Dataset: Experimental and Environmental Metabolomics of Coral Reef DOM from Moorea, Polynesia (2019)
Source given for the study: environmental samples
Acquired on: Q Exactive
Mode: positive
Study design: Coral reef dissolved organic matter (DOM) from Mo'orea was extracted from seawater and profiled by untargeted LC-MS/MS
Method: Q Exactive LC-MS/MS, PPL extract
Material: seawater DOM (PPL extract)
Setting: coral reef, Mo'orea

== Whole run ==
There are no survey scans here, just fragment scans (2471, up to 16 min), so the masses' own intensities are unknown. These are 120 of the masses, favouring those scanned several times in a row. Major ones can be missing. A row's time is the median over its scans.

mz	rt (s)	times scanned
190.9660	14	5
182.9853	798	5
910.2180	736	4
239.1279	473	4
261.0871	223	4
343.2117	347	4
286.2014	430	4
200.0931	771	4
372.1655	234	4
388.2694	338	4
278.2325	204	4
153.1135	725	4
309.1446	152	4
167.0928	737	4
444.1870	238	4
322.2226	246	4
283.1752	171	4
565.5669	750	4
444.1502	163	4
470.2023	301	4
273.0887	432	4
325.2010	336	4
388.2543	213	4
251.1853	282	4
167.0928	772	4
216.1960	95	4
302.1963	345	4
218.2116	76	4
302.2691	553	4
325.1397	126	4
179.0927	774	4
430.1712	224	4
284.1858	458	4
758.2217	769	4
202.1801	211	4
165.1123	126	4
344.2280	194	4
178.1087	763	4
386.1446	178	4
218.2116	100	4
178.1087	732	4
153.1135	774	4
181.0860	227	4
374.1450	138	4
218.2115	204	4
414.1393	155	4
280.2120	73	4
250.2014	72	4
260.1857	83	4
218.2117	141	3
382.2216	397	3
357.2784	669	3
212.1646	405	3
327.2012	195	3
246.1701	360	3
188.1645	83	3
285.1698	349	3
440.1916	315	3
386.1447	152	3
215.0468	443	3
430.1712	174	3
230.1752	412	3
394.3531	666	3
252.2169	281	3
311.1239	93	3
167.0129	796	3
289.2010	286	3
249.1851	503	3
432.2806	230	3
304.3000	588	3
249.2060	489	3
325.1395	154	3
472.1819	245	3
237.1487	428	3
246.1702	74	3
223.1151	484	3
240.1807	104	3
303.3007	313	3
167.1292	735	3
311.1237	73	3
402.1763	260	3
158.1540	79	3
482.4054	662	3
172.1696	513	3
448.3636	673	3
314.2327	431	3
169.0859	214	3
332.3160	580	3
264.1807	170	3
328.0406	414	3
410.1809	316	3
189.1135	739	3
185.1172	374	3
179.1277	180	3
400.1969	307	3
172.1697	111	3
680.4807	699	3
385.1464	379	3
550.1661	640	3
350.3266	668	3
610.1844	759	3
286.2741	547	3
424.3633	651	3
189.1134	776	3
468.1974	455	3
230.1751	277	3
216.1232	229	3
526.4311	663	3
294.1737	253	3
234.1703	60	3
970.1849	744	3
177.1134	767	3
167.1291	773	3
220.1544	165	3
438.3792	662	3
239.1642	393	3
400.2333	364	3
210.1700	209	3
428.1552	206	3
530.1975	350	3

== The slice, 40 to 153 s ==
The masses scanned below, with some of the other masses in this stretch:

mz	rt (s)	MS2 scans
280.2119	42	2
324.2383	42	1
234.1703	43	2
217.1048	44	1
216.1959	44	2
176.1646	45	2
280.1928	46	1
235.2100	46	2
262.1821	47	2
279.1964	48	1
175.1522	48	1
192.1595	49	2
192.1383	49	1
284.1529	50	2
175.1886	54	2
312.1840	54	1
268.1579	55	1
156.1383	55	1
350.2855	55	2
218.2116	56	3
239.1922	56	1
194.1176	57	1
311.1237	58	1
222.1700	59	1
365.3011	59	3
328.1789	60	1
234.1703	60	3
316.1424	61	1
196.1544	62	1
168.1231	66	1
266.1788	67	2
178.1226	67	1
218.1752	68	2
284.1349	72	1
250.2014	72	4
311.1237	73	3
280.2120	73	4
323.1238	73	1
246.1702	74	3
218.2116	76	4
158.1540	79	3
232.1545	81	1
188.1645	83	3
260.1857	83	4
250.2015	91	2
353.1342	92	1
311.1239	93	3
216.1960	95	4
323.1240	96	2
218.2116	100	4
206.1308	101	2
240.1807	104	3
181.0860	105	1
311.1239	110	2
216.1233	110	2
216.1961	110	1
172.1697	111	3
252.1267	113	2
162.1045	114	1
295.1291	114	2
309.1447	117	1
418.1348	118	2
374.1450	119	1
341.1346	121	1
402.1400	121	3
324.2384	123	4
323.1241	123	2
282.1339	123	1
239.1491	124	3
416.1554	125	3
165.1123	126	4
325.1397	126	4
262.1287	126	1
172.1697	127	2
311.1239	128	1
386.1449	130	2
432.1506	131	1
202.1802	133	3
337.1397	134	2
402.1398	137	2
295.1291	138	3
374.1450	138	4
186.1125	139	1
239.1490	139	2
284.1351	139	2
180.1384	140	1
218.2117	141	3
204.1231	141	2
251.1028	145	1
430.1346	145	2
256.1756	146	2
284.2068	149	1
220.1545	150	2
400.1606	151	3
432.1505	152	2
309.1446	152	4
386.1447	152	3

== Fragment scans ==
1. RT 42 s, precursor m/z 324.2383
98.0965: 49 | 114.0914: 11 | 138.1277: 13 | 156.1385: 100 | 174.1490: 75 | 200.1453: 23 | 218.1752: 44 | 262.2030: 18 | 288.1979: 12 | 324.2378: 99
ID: Likely formula C15H33NO6 ([M+H]+, ion C15H34NO6+). Confidence 0.87.
Peak assignments:
- m/z 98.0965 C6H12N+
- m/z 114.0914 C6H12NO+
- m/z 138.1277 C9H16N+
- m/z 156.1385 C9H18NO+
- m/z 174.1490 C9H20NO2+
- m/z 218.1752 C11H24NO3+
- m/z 324.2378 precursor

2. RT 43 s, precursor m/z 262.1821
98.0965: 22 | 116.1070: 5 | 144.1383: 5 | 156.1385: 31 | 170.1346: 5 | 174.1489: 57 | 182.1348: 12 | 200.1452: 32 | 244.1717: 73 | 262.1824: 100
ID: Losses from the precursor: H2O to 244.1717. Low-mass fragments fit 174.1489 C9H20NO2+, 156.1385 C9H18NO+, 144.1383 C8H18NO+, 116.1070 C6H14NO+, 98.0965 C6H12N+.

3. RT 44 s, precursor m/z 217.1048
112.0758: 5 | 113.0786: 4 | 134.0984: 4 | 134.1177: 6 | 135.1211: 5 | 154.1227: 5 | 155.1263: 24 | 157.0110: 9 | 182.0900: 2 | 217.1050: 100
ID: Low-mass fragments fit 112.0758 C6H10NO+.

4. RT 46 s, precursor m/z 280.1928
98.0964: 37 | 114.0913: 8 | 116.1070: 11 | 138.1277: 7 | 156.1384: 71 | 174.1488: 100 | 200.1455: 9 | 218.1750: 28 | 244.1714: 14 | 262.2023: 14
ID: Losses from the precursor: 2 H2O to 244.1714. Low-mass fragments fit 174.1488 C9H20NO2+, 116.1070 C6H14NO+.

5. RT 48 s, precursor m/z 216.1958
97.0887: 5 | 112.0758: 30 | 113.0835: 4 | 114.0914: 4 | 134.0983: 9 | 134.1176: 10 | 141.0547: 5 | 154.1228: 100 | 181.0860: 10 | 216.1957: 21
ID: Likely formula C12H25NO2 ([M+H]+, ion C12H26NO2+). Confidence 0.84.
Peak assignments:
- m/z 112.0758 C6H10NO+
- m/z 114.0914 C6H12NO+
- m/z 134.1176 C6H16NO2+ (loss of C6H10)
- m/z 154.1228 C9H16NO+
- m/z 216.1957 precursor

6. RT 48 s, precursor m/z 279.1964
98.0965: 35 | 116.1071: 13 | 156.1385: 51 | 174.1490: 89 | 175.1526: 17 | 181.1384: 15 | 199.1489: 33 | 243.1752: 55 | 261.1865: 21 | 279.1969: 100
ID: Losses from the precursor: H2O to 261.1865, 2 H2O to 243.1752. Low-mass fragments fit 156.1385 C9H18NO+, 116.1071 C6H14NO+, 98.0965 C6H12N+.

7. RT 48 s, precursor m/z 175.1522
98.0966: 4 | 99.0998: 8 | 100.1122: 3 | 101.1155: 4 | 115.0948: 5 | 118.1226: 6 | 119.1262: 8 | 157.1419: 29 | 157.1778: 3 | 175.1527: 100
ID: The ion is C9H20NO2+. The selected precursor is its M+1 isotope peak.

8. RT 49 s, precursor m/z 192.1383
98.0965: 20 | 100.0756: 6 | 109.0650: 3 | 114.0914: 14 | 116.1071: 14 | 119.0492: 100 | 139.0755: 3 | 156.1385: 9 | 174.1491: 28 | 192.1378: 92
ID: [M+H]+ of C12H17NO, probably DEET, CCN(CC)C(=O)c1cccc(C)c1. Confidence 0.78. Likely class: Benzene and substituted derivatives.
Peak assignments:
- m/z 98.0965 C6H12N+ (loss of C6H6O)
- m/z 100.0756 C5H10NO+ (piece *C(=O)N(CC)CC)
- m/z 114.0914 C6H12NO+ (loss of C6H6)
- m/z 116.1071 C6H14NO+ (loss of C6H4)
- m/z 119.0492 C8H7O+ (piece *C(=O)c1cccc(C)c1)
- m/z 192.1378 precursor
Candidates for C12H17NO [M+H]+, with the chance of each:
- DEET, CCN(CC)C(=O)c1cccc(C)c1 0.78
- N,N-diethyl-4-methylbenzamide, CCN(CC)C(=O)c1ccc(C)cc1 0.05
- not listed 0.17

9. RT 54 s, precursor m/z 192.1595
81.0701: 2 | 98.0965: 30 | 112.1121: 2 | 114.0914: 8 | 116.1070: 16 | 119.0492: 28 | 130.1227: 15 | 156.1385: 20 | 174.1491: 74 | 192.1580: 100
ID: Losses from the precursor: H2O to 174.1491, 2 H2O to 156.1385. Low-mass fragments fit 174.1491 C9H20NO2+, 130.1227 C7H16NO+, 116.1070 C6H14NO+.

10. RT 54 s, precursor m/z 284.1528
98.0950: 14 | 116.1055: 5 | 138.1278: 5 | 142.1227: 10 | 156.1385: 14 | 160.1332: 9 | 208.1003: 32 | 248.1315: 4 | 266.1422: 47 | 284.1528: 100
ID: Best ion formula, uncertain: C11H26NO5S+. Confidence 0.88.
Peak assignments:
- m/z 138.1278 C9H16N+
- m/z 142.1227 C8H16NO+
- m/z 156.1385 C9H18NO+
- m/z 160.1332 C8H18NO2+
- m/z 208.1003 C8H18NO3S+ (loss of C3H8O2)
- m/z 248.1315 C11H22NO3S+ (loss of 2 H2O)
- m/z 266.1422 C11H24NO4S+ (loss of H2O)
- m/z 284.1528 precursor

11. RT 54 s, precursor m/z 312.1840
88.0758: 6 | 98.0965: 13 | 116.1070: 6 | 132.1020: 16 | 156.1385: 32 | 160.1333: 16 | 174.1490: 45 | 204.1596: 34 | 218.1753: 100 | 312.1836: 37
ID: Candidate ion formulas, none certain: C13H30NO5S+ 0.78. Under C13H30NO5S+: fragment formulas: 218.1753 C11H24NO3+, 204.1596 C10H22NO3+, 174.1490 C9H20NO2+, 160.1333 C8H18NO2+, 156.1385 C9H18NO+, 132.1020 C6H14NO2+, 116.1070 C6H14NO+, 98.0965 C6H12N+, 88.0758 C4H10NO+.

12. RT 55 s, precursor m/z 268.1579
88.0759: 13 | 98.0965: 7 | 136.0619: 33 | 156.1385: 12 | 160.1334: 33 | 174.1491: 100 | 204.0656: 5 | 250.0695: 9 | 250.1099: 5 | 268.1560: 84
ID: Low-mass fragments fit 174.1491 C9H20NO2+, 160.1334 C8H18NO2+, 136.0619 C5H6N5+, 98.0965 C6H12N+, 88.0759 C4H10NO+. Often a marker: 136.0619 (protonated adenine); isomers are possible.

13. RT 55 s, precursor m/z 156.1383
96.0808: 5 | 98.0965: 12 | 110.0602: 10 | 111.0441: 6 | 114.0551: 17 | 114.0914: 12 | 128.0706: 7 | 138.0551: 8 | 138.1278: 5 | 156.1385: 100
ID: The ion is C9H18NO+. Possibly formed in the source.

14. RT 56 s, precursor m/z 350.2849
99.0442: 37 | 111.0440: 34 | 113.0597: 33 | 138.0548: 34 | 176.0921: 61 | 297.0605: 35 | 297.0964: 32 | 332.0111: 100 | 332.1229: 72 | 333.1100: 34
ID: Low-mass fragments fit 138.0548 C7H8NO2+, 113.0597 C6H9O2+, 111.0440 C6H7O2+, 99.0442 C5H7O2+.

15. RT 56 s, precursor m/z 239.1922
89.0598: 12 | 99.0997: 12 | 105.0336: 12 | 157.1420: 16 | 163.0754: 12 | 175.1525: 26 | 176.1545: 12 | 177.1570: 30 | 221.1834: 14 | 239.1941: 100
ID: Unknown.

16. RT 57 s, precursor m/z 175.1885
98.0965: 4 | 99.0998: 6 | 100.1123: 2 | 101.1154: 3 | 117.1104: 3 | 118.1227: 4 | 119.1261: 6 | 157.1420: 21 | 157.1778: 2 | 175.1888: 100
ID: The ion is C10H24NO+. The selected precursor is its M+1 isotope peak.

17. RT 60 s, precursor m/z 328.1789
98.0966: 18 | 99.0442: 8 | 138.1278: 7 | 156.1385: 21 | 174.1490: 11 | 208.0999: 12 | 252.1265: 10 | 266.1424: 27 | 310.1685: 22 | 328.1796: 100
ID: Candidate ion formulas, none certain: C13H30NO6S+ 0.15. Losses from the precursor: H2O to 310.1685. Low-mass fragments fit 174.1490 C9H20NO2+, 156.1385 C9H18NO+, 138.1278 C9H16N+, 99.0442 C5H7O2+, 98.0966 C6H12N+.

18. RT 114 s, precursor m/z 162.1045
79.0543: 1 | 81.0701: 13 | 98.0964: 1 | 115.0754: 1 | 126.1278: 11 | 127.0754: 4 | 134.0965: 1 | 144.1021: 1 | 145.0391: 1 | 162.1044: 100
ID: Likely formula C8H16ClN ([M+H]+, ion C8H17ClN+). Confidence 0.93.
Peak assignments:
- m/z 81.0701 C6H9+
- m/z 98.0964 C6H12N+ (loss of C2H5Cl)
- m/z 126.1278 C8H16N+ (loss of HCl)
- m/z 162.1044 precursor
Candidates for C8H16ClN [M+H]+, with the chance of each:
- 2-chloro-N-ethylcyclohexan-1-amine, CCNC1CCCCC1Cl 0.14
- 2-chloro-N,N-dimethylcyclohexan-1-amine, CN(C)C1CCCCC1Cl 0.03
- not listed 0.83

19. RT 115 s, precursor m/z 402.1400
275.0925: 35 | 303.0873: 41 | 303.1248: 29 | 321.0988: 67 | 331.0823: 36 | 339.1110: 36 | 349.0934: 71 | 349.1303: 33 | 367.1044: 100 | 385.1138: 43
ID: Likely formula C17H20O10 ([M+NH4]+, ion C17H24NO10+).

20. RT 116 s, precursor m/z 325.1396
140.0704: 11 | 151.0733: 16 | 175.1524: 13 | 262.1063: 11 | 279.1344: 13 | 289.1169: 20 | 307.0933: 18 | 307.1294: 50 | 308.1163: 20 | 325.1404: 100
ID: Likely formula C15H20N2O6 ([M+H]+, ion C15H21N2O6+).

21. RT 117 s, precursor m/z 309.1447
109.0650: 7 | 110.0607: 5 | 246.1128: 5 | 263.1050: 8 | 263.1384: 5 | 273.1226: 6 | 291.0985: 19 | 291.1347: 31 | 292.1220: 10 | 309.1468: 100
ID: Losses from the precursor: H2O to 291.1347, 2 H2O to 273.1226, CH2O2 to 263.1384. Low-mass fragments fit 109.0650 C7H9O+.

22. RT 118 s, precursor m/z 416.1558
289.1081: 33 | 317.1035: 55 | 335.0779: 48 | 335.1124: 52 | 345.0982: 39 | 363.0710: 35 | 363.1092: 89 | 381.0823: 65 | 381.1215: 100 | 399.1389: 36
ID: Likely formula C18H22O10 ([M+NH4]+, ion C18H26NO10+).

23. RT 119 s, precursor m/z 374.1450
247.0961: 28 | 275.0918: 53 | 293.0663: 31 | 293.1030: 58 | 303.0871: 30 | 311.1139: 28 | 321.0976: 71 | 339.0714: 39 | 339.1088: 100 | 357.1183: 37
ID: Likely formula C16H20O9 ([M+NH4]+, ion C16H24NO9+). Confidence 0.98.
Peak assignments:
- m/z 247.0961 C14H15O4+
- m/z 275.0918 C15H15O5+
- m/z 293.0663 C14H13O7+
- m/z 293.1030 C15H17O6+
- m/z 303.0871 C16H15O6+
- m/z 321.0976 C16H17O7+ (loss of 2 H2O + NH3)
- m/z 357.1183 C16H21O9+ (loss of NH3)

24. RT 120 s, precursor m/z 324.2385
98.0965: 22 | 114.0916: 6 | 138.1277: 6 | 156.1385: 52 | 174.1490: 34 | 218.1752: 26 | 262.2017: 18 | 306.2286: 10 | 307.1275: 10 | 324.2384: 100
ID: Likely formula C15H33NO6 ([M+H]+, ion C15H34NO6+). Confidence 0.89.
Peak assignments:
- m/z 98.0965 C6H12N+
- m/z 114.0916 C6H12NO+
- m/z 138.1277 C9H16N+
- m/z 156.1385 C9H18NO+
- m/z 174.1490 C9H20NO2+
- m/z 218.1752 C11H24NO3+
- m/z 262.2017 C13H28NO4+ (loss of C2H6O2)
- m/z 306.2286 C15H32NO5+ (loss of H2O)
- m/z 324.2384 precursor

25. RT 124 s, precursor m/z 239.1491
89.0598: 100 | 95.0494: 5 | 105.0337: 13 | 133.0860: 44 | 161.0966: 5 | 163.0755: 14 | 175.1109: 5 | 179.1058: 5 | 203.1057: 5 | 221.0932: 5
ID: Tentatively pentaethylene glycol, OCCOCCOCCOCCOCCO (C10H22O6, [M+H]+). Confidence 0.59. Likely class: Organooxygen compounds.
Peak assignments:
- m/z 89.0598 C4H9O2+
- m/z 95.0494 C6H7O+
- m/z 105.0337 C7H5O+
- m/z 133.0860 C6H13O3+
Candidates for C10H22O6 [M+H]+, with the chance of each:
- pentaethylene glycol, OCCOCCOCCOCCOCCO 0.59
- not listed 0.41

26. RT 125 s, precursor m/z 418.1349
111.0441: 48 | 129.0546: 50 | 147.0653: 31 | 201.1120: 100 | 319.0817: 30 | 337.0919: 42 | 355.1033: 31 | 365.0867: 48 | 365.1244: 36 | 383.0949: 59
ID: Likely formula C17H20O11 ([M+NH4]+, ion C17H24NO11+). Confidence 0.89.
Peak assignments:
- m/z 111.0441 C6H7O2+
- m/z 129.0546 C6H9O3+
- m/z 147.0653 C6H11O4+
- m/z 201.1120 C10H17O4+
- m/z 319.0817 C16H15O7+
- m/z 337.0919 C16H17O8+
- m/z 355.1033 C16H19O9+ (loss of CH5NO2)
- m/z 365.0867 C17H17O9+ (loss of 2 H2O + NH3)

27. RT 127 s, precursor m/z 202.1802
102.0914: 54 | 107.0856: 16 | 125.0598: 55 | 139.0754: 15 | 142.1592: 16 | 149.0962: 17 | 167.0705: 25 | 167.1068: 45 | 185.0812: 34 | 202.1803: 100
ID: The ion is C11H24NO2+. Much of the strong signal is not assigned to this ion.

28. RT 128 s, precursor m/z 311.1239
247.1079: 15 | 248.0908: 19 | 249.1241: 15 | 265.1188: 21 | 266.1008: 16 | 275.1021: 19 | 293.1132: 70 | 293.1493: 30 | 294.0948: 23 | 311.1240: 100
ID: Likely formula C14H18N2O6 ([M+H]+, ion C14H19N2O6+). Confidence 0.84.
Peak assignments:
- m/z 247.1079 C13H15N2O3+ (loss of CH2O2 + H2O)
- m/z 249.1241 C13H17N2O3+ (loss of CH2O3)
- m/z 265.1188 C13H17N2O4+ (loss of CH2O2)
- m/z 275.1021 C14H15N2O4+ (loss of 2 H2O)
- m/z 293.1132 C14H17N2O5+ (loss of H2O)
- m/z 311.1240 precursor

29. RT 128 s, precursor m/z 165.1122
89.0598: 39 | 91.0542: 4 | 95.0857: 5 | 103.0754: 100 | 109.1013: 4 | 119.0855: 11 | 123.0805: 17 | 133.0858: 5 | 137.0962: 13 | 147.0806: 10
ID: [M+H]+ of C7H16O4; a weak lead is Triethylene glycol monomethyl ether, COCCOCCOCCO or something close to it. Confidence 0.51.
Peak assignments:
- m/z 89.0598 C4H9O2+ (loss of C3H8O2)
- m/z 103.0754 C5H11O2+ (loss of C2H6O2)
- m/z 133.0858 C6H13O3+ (loss of CH4O)
Candidates for C7H16O4 [M+H]+, with the chance of each:
- Triethylene glycol monomethyl ether, COCCOCCOCCO 0.10
- not listed 0.90

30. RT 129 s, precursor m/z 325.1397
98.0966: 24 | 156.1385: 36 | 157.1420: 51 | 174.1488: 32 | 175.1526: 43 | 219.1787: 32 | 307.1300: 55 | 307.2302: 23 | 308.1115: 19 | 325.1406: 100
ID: The ion is C15H21N2O6+. This scan alone may not settle the call.

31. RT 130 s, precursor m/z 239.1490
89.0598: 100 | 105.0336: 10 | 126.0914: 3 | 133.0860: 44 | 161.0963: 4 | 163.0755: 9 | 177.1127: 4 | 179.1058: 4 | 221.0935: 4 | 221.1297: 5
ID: Tentatively pentaethylene glycol, OCCOCCOCCOCCOCCO (C10H22O6, [M+H]+). Confidence 0.62. Likely class: Organooxygen compounds.
Peak assignments:
- m/z 89.0598 C4H9O2+
- m/z 105.0336 C7H5O+
- m/z 133.0860 C6H13O3+
Candidates for C10H22O6 [M+H]+, with the chance of each:
- pentaethylene glycol, OCCOCCOCCOCCOCCO 0.62
- not listed 0.38

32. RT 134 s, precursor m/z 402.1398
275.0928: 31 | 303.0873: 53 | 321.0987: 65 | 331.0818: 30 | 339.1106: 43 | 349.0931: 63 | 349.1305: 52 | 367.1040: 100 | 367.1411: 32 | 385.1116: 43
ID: Likely formula C17H20O10 ([M+NH4]+, ion C17H24NO10+).

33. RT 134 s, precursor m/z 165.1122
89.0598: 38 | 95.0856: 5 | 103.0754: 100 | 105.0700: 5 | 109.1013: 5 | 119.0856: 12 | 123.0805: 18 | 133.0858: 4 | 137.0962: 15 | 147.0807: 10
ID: [M+H]+ of C7H16O4; a weak lead is Triethylene glycol monomethyl ether, COCCOCCOCCO or something close to it. Confidence 0.51.
Peak assignments:
- m/z 89.0598 C4H9O2+ (loss of C3H8O2)
- m/z 103.0754 C5H11O2+ (loss of C2H6O2)
- m/z 133.0858 C6H13O3+ (loss of CH4O)
Candidates for C7H16O4 [M+H]+, with the chance of each:
- Triethylene glycol monomethyl ether, COCCOCCOCCO 0.10
- not listed 0.90

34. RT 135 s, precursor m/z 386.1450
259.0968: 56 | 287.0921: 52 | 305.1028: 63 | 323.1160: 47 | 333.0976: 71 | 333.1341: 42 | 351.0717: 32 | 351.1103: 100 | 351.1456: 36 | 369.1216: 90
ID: The ion is C17H24NO9+. Confidence 1.00.
Peak assignments:
- m/z 259.0968 C15H15O4+
- m/z 287.0921 C16H15O5+
- m/z 305.1028 C16H17O6+
- m/z 333.0976 C17H17O7+ (loss of 2 H2O + NH3)

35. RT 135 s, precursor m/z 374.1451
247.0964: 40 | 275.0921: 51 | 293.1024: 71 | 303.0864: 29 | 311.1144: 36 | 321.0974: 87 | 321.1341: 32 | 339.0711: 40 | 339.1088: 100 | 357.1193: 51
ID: Likely formula C16H20O9 ([M+NH4]+, ion C16H24NO9+). Confidence 0.99.
Peak assignments:
- m/z 247.0964 C14H15O4+
- m/z 275.0921 C15H15O5+
- m/z 293.1024 C15H17O6+
- m/z 303.0864 C16H15O6+
- m/z 321.0974 C16H17O7+ (loss of 2 H2O + NH3)
- m/z 357.1193 C16H21O9+ (loss of NH3)

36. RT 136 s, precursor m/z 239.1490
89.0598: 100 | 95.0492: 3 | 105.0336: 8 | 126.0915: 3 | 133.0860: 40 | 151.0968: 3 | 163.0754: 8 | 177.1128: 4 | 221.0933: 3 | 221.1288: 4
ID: Tentatively pentaethylene glycol, OCCOCCOCCOCCOCCO (C10H22O6, [M+H]+). Confidence 0.62. Likely class: Organooxygen compounds.
Peak assignments:
- m/z 89.0598 C4H9O2+
- m/z 105.0336 C7H5O+
- m/z 133.0860 C6H13O3+
Candidates for C10H22O6 [M+H]+, with the chance of each:
- pentaethylene glycol, OCCOCCOCCOCCOCCO 0.62
- not listed 0.38

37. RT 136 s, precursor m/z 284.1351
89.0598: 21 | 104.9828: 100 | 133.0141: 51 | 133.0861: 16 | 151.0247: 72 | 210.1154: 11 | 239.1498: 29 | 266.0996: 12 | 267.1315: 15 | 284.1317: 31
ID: Low-mass fragments fit 133.0861 C6H13O3+, 89.0598 C4H9O2+. Often a marker: 133.0861 (polyethylene glycol unit), 89.0598 (polyethylene glycol unit); isomers are possible.

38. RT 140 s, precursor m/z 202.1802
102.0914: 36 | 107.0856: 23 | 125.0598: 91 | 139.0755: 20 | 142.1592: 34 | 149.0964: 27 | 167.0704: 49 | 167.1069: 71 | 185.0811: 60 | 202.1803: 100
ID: The ion is C11H24NO2+. This scan alone may not settle the call. Much of the strong signal is not assigned to this ion.

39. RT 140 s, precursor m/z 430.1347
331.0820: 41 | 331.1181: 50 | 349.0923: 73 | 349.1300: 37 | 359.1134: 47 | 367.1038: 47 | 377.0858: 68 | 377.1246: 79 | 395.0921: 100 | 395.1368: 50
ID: Likely formula C18H20O11 ([M+NH4]+, ion C18H24NO11+). Confidence 0.96.
Peak assignments:
- m/z 331.0820 C17H15O7+
- m/z 349.0923 C17H17O8+
- m/z 377.0858 C18H17O9+ (loss of 2 H2O + NH3)

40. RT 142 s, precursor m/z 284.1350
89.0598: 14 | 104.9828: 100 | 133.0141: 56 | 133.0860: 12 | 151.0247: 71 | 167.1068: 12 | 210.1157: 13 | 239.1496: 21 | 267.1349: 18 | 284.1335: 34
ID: Low-mass fragments fit 133.0860 C6H13O3+, 89.0598 C4H9O2+.

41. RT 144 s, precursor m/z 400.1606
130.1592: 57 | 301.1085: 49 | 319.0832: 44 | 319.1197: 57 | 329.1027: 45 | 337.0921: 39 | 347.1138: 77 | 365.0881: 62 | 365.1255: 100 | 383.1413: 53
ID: The ion is C18H26NO9+. This scan alone may not settle the call.

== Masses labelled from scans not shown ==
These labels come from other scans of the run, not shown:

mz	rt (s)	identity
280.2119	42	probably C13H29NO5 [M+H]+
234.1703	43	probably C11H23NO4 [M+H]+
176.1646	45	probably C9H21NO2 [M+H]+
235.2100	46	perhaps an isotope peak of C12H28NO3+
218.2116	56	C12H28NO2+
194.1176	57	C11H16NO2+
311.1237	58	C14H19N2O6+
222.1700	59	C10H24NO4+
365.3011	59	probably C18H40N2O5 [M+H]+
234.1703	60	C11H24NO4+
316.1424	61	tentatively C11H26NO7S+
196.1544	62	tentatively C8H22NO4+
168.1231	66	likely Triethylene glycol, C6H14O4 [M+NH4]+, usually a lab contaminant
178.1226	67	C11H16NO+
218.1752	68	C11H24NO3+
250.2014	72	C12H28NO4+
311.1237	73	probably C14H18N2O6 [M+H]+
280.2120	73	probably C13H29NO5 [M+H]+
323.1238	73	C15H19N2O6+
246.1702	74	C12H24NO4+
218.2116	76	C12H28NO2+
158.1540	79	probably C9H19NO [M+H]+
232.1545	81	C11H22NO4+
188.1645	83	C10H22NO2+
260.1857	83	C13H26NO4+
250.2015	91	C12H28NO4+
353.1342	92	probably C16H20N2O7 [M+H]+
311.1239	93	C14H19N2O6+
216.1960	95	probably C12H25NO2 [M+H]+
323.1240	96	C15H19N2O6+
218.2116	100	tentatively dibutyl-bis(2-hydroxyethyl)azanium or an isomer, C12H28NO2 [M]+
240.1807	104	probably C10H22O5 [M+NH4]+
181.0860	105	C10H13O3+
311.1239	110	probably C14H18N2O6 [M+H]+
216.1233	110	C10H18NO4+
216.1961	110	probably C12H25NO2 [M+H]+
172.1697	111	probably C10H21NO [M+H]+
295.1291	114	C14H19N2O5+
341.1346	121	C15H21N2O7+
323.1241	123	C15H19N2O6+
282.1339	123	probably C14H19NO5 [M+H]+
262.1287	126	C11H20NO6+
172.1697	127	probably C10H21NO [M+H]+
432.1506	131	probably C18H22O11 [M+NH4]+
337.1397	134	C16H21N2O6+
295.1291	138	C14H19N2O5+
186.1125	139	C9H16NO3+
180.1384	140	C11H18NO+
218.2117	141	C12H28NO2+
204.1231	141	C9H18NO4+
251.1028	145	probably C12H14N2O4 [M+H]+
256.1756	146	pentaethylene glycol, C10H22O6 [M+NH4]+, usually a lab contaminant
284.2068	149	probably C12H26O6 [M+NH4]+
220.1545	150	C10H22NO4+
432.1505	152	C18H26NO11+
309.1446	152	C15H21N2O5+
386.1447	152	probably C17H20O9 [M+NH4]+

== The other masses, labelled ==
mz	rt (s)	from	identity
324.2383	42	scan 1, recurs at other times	probably C15H33NO6 [M+H]+ (perhaps background, or a peak's tail)
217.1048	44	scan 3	unknown
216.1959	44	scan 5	probably C12H25NO2 [M+H]+
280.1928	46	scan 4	unknown
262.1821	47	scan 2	unknown
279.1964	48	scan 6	unknown
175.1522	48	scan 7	perhaps an isotope peak of C9H20NO2+
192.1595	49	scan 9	unknown
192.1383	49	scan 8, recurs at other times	likely DEET, C12H17NO [M+H]+ (perhaps background, or a peak's tail)
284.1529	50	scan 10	tentatively C11H26NO5S+
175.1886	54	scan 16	perhaps an isotope peak of C10H24NO+
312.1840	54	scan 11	unknown
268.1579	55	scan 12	unknown
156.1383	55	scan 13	probably C9H18NO+
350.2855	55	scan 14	unknown
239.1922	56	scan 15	unknown
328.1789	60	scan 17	unknown
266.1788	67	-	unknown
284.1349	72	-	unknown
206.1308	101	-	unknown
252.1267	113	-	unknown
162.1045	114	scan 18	probably C8H16ClN [M+H]+
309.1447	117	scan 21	unknown
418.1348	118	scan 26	probably C17H20O11 [M+NH4]+
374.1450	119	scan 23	probably C16H20O9 [M+NH4]+
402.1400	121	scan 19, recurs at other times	probably C17H20O10 [M+NH4]+ (perhaps background, or a peak's tail)
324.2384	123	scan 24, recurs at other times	probably C15H33NO6 [M+H]+ (perhaps background, or a peak's tail)
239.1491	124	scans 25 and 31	tentatively pentaethylene glycol, C10H22O6 [M+H]+, usually a lab contaminant
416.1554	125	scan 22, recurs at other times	probably C18H22O10 [M+NH4]+ (perhaps background, or a peak's tail)
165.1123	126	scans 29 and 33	tentatively Triethylene glycol monomethyl ether or an isomer, C7H16O4 [M+H]+, usually a lab contaminant
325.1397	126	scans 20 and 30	probably C15H20N2O6 [M+H]+
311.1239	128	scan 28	probably C14H18N2O6 [M+H]+
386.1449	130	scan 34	C17H24NO9+
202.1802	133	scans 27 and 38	probably C11H24NO2+ (the spectrum may be mixed)
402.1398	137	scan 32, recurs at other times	probably C17H20O10 [M+NH4]+ (perhaps background, or a peak's tail)
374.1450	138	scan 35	probably C16H20O9 [M+NH4]+
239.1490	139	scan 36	tentatively pentaethylene glycol, C10H22O6 [M+H]+, usually a lab contaminant
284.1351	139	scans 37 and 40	unknown
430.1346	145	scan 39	probably C18H20O11 [M+NH4]+
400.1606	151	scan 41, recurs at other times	probably C18H26NO9+ (perhaps background, or a peak's tail)